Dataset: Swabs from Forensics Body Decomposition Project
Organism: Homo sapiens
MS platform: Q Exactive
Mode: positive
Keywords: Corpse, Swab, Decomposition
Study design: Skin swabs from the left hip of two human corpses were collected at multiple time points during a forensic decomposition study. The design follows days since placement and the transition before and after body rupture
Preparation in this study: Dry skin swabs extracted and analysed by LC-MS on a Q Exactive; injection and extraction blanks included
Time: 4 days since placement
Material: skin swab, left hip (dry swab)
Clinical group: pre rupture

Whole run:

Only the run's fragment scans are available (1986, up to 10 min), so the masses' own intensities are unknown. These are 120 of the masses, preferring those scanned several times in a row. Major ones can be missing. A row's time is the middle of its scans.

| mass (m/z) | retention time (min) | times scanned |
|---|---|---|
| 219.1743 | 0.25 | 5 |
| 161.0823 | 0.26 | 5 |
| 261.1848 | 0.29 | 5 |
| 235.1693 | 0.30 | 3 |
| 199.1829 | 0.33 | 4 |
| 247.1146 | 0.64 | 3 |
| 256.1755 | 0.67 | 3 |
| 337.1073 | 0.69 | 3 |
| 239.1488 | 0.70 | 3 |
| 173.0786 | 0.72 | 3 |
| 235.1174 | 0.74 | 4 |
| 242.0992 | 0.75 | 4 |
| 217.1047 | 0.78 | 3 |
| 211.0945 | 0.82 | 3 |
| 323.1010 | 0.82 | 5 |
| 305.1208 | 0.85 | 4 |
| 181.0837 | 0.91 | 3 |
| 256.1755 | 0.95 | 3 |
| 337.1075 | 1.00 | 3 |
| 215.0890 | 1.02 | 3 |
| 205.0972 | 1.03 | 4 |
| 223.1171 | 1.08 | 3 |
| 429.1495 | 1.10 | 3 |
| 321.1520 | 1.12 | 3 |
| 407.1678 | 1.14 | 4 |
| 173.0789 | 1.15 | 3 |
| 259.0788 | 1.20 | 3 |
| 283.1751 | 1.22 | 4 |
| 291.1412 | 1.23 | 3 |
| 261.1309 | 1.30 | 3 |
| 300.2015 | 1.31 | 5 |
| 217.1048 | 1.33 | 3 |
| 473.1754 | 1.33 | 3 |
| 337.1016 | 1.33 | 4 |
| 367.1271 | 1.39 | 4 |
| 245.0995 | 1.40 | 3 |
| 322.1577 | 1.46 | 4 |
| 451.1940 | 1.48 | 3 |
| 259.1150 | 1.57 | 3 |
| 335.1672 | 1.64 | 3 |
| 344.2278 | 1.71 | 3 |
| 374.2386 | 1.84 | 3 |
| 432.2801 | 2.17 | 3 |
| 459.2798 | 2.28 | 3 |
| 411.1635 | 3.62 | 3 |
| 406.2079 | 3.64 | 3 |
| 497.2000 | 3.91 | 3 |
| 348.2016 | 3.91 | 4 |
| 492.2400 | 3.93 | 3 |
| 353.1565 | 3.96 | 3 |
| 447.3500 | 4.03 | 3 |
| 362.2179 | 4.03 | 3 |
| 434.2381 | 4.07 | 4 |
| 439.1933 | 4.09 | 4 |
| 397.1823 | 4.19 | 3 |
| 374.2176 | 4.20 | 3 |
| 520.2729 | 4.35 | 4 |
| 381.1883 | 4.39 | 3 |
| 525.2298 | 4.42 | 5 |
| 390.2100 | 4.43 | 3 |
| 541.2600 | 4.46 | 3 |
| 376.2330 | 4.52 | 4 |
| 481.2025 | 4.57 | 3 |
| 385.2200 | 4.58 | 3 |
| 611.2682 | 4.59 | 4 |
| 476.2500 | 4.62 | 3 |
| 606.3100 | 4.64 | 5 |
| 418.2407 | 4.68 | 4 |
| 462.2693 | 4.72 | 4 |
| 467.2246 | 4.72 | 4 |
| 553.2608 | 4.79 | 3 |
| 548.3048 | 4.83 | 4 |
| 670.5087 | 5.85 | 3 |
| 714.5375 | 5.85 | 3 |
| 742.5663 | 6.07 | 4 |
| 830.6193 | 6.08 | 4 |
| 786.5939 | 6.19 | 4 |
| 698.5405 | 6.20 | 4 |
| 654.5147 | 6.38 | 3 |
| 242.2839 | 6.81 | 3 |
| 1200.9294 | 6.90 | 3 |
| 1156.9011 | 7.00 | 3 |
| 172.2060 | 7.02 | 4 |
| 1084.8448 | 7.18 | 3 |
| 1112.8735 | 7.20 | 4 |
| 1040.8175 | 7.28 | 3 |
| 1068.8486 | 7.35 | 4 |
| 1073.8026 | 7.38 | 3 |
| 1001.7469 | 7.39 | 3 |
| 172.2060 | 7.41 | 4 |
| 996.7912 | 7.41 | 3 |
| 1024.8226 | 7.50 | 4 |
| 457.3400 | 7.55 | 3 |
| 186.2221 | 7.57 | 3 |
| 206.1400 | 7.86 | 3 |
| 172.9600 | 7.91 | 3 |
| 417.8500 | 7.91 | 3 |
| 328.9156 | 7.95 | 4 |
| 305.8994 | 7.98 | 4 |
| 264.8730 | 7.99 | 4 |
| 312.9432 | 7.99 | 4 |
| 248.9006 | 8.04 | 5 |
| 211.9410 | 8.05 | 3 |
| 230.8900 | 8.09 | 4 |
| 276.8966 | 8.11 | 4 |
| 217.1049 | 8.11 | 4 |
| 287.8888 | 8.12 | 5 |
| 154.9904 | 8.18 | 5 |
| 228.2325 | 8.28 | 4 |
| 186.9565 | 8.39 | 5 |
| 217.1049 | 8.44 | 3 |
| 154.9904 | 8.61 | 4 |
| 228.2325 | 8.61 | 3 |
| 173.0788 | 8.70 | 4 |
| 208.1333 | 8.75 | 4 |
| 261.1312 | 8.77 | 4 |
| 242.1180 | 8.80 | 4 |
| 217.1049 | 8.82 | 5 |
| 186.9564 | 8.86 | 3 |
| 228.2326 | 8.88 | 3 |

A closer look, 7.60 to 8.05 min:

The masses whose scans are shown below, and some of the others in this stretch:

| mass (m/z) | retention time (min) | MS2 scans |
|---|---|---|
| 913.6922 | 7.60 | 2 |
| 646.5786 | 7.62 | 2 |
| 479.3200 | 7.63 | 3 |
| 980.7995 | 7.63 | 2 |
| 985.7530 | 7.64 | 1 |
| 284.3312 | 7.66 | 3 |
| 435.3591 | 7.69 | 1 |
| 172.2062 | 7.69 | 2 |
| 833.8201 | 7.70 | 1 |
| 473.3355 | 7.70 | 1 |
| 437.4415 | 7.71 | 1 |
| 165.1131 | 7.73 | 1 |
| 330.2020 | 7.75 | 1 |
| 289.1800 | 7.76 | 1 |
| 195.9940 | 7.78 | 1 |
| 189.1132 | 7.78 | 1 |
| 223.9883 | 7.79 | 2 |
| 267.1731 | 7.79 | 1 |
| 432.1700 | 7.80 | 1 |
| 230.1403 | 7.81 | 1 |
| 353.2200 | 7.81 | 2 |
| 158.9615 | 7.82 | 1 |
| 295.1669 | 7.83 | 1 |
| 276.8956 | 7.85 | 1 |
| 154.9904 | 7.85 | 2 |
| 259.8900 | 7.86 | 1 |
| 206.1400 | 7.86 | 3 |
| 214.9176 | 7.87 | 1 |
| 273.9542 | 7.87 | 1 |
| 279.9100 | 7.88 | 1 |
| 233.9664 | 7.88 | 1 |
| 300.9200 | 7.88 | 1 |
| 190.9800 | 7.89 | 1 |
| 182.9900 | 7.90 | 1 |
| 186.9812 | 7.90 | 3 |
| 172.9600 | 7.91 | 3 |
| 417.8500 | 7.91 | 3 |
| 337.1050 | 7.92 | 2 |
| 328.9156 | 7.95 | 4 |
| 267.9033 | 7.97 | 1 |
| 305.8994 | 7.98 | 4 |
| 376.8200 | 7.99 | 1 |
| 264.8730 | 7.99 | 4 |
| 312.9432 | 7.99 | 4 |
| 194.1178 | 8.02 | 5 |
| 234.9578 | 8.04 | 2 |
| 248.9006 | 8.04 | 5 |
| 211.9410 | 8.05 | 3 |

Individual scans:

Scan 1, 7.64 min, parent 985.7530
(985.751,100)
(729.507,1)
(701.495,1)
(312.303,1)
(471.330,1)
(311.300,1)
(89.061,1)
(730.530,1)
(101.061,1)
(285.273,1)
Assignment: Ion formula probably C54H106NaO13+. Another ion of the same compound would help confirm this.

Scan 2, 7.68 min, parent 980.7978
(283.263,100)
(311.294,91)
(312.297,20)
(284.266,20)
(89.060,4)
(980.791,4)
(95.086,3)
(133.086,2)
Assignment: Tentatively CCCCCCCCCCCCCCCCCC(=O)OCCOCCOCCOCCOCCOCCOCCOCCOCCOCCOC(=O)CCCCCCCCCCCCCCC or a related isomer (C54H106O13, [M+NH4]+). Estimated probability 0.52.
Annotated peaks:
  283.263 C18H35O2+
  311.294 C20H39O2+
  980.791 C54H110NO13+ (precursor)
Chance of each structure for C54H106O13 [M+NH4]+:
  CCCCCCCCCCCCCCCCCC(=O)OCCOCCOCCOCCOCCOCCOCCOCCOCCOCCOC(=O)CCCCCCCCCCCCCCC: 0.40
  not listed: 0.60

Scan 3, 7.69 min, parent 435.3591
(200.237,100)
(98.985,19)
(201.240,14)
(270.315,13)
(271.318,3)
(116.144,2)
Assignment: Ion formula probably C24H52O4P+. Much of the strong signal is not assigned to this ion.

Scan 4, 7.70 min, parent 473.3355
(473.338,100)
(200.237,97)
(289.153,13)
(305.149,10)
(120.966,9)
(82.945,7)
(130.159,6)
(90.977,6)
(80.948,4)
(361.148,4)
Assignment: By mass alone: 130.159 C8H20N+. Formula candidates: C26H46N2NaO4+, score 0.10.

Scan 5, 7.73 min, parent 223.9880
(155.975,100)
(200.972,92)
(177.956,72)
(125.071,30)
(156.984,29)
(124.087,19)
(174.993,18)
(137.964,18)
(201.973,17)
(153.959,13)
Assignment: Reads as inorganic or metal-containing ion. Estimated probability 0.80.

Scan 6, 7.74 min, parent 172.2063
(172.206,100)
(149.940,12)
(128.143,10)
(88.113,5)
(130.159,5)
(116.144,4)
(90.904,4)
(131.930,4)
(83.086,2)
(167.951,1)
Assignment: Ion formula probably C11H26N+. Estimated probability 0.51.
Annotated peaks:
  83.086 C6H11+
  88.113 C5H14N+ (C6H12 lost)
  116.144 C7H18N+ (C4H8 lost)
  128.143 C8H18N+ (C3H8 lost)
  130.159 C8H20N+ (C3H6 lost)
  172.206 C11H26N+ (precursor)

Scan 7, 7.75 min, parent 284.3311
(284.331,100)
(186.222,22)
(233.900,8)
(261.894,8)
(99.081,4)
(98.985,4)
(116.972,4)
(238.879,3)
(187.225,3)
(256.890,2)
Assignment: Ion formula probably C19H42N+. This scan alone may not settle the call.

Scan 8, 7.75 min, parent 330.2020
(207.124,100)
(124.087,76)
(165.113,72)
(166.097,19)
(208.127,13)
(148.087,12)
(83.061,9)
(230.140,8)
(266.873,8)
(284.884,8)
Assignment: By mass alone: 166.097 C8H12N3O+, 124.087 C6H10N3+, 83.061 C4H7N2+.

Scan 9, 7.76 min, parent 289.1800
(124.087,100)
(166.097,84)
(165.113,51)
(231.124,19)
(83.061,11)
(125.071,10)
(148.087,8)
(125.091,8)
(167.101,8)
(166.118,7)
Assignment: By mass alone: 124.087 C6H10N3+, 83.061 C4H7N2+.

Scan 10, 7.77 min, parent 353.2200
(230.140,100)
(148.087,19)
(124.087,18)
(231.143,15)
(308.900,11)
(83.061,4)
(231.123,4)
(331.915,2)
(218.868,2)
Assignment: Likely magnesium adduct ion: MgC13H35N3O4S+. Estimated probability 0.71.

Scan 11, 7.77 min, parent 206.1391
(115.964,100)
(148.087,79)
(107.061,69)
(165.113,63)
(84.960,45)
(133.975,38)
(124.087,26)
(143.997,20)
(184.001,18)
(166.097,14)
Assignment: Ion formula probably C10H16N5+. This scan alone may not settle the call.

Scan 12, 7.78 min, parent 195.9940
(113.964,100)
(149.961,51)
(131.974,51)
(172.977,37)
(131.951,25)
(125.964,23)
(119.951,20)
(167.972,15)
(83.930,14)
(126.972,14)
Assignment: Reads as inorganic or metal-containing ion. Estimated probability 0.80.

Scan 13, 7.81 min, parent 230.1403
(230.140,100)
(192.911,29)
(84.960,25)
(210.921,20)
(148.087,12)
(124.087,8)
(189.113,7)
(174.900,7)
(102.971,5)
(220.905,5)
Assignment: Ion formula probably C12H16N5+.

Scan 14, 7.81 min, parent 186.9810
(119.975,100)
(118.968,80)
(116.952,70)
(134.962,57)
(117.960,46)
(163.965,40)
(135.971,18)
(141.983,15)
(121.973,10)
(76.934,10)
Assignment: Reads as inorganic or metal-containing ion. Estimated probability 0.80.

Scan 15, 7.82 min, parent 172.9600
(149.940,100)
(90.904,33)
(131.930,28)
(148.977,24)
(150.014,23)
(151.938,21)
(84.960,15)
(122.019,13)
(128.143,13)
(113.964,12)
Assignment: Reads as inorganic or metal-containing ion. Estimated probability 0.80.

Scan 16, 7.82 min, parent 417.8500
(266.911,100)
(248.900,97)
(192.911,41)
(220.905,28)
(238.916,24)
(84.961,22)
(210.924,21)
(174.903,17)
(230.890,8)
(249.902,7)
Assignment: Reads as inorganic or metal-containing ion. Estimated probability 0.80.

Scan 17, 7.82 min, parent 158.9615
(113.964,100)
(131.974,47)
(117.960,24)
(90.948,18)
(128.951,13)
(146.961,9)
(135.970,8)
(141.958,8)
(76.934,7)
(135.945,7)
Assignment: Reads as salt cluster ion. Estimated probability 0.80.

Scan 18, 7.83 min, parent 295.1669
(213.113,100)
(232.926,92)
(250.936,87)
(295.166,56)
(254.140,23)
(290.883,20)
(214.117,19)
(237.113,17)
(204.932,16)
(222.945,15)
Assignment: No confident match or formula.

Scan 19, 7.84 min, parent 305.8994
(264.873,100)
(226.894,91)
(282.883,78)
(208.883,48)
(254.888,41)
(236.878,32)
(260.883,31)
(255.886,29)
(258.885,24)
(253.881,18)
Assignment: Reads as inorganic or metal-containing ion. Estimated probability 0.80.

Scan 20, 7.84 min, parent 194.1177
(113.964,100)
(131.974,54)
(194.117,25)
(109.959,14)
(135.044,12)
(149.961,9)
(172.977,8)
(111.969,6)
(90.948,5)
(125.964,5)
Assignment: Ion formula probably C11H16NO2+. Much of the strong signal is not assigned to this ion.

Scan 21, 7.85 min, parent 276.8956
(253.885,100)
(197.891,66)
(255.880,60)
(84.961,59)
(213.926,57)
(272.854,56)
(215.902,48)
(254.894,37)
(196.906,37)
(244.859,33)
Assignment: Reads as inorganic or metal-containing ion. Estimated probability 0.80.

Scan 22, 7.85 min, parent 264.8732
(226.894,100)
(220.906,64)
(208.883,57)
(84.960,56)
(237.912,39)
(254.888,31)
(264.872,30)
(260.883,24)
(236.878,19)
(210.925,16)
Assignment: Reads as inorganic or metal-containing ion. Estimated probability 0.80.

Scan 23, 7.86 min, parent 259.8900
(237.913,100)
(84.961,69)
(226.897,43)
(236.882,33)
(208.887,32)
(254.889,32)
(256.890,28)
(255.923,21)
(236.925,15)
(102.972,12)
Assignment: Reads as inorganic or metal-containing ion. Estimated probability 0.80.

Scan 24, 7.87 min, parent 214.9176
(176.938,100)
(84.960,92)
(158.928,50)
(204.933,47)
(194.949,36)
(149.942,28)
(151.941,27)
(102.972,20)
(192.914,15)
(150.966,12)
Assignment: Reads as inorganic or metal-containing ion. Estimated probability 0.80.

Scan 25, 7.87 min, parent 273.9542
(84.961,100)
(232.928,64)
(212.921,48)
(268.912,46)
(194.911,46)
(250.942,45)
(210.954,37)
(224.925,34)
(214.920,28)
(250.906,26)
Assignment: Reads as inorganic or metal-containing ion. Estimated probability 0.80.

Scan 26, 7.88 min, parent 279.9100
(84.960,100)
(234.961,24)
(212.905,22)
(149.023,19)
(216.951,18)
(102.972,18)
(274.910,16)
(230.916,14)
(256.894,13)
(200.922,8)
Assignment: Reads as inorganic or metal-containing ion. Estimated probability 0.80.

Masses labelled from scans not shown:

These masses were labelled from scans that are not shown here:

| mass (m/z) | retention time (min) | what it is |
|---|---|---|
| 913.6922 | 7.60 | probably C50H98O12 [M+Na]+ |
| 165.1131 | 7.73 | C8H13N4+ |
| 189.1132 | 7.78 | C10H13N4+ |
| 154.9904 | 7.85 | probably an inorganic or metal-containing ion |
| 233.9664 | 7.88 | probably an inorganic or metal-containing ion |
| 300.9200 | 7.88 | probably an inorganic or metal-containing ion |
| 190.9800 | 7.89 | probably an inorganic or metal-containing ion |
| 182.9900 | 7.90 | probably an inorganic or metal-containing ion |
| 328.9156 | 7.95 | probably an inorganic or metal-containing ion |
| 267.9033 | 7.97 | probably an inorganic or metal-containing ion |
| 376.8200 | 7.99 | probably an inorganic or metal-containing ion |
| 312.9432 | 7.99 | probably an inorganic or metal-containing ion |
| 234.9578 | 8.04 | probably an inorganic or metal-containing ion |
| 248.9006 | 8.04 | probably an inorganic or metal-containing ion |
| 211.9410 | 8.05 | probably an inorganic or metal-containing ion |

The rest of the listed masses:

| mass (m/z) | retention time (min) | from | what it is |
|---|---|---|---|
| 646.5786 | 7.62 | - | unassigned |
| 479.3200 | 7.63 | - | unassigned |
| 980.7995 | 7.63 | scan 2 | tentatively CCCCCCCCCCCCCCCCCC(=O)OCCOCCOCCOCCOCCOCCOCCOCCOCCOCCOC(=O)CCCCCCCCCCCCCCC or an isomer, C54H106O13 [M+NH4]+, usually a lab contaminant |
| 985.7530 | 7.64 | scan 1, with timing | probably [M+Na]+ of the molecule that gives 980.7995 (C54H106O13), usually a lab contaminant |
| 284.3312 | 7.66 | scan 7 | tentatively C19H42N+ |
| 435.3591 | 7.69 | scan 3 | tentatively C24H52O4P+ (the spectrum may be mixed) |
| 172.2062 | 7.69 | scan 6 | tentatively C11H26N+ |
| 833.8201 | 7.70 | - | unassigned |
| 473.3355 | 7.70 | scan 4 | unassigned |
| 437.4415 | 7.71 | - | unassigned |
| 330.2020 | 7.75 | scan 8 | unassigned |
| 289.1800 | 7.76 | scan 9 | unassigned |
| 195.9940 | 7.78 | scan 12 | probably an inorganic or metal-containing ion |
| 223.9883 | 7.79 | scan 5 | probably an inorganic or metal-containing ion |
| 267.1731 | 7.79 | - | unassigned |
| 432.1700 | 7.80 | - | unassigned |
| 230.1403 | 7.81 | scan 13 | tentatively C12H16N5+ |
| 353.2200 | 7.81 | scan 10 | probably a magnesium adduct ion |
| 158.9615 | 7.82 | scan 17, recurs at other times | probably a salt cluster ion (perhaps background, or a peak's tail) |
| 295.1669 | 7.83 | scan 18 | unassigned |
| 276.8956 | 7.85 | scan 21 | probably an inorganic or metal-containing ion |
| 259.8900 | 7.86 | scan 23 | probably an inorganic or metal-containing ion |
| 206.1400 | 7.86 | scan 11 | tentatively C10H16N5+ |
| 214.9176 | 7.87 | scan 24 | probably an inorganic or metal-containing ion |
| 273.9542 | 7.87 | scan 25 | probably an inorganic or metal-containing ion |
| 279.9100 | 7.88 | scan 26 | probably an inorganic or metal-containing ion |
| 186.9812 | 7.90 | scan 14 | probably an inorganic or metal-containing ion |
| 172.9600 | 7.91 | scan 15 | probably an inorganic or metal-containing ion |
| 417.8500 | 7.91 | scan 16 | probably an inorganic or metal-containing ion |
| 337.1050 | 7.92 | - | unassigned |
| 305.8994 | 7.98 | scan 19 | probably an inorganic or metal-containing ion |
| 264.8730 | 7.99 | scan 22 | probably an inorganic or metal-containing ion |
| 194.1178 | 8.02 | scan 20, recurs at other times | tentatively C11H16NO2+ (the spectrum may be mixed) (perhaps background, or a peak's tail) |

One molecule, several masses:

- At 7.63 min, 2 masses probably come from one molecule, tentatively CCCCCCCCCCCCCCCCCC(=O)OCCOCCOCCOCCOCCOCCOCCOCCOCCOCCOC(=O)CCCCCCCCCCCCCCC or an isomer (C54H106O13), usually a lab contaminant: 980.7995 [M+NH4]+ and 985.7530 [M+Na]+.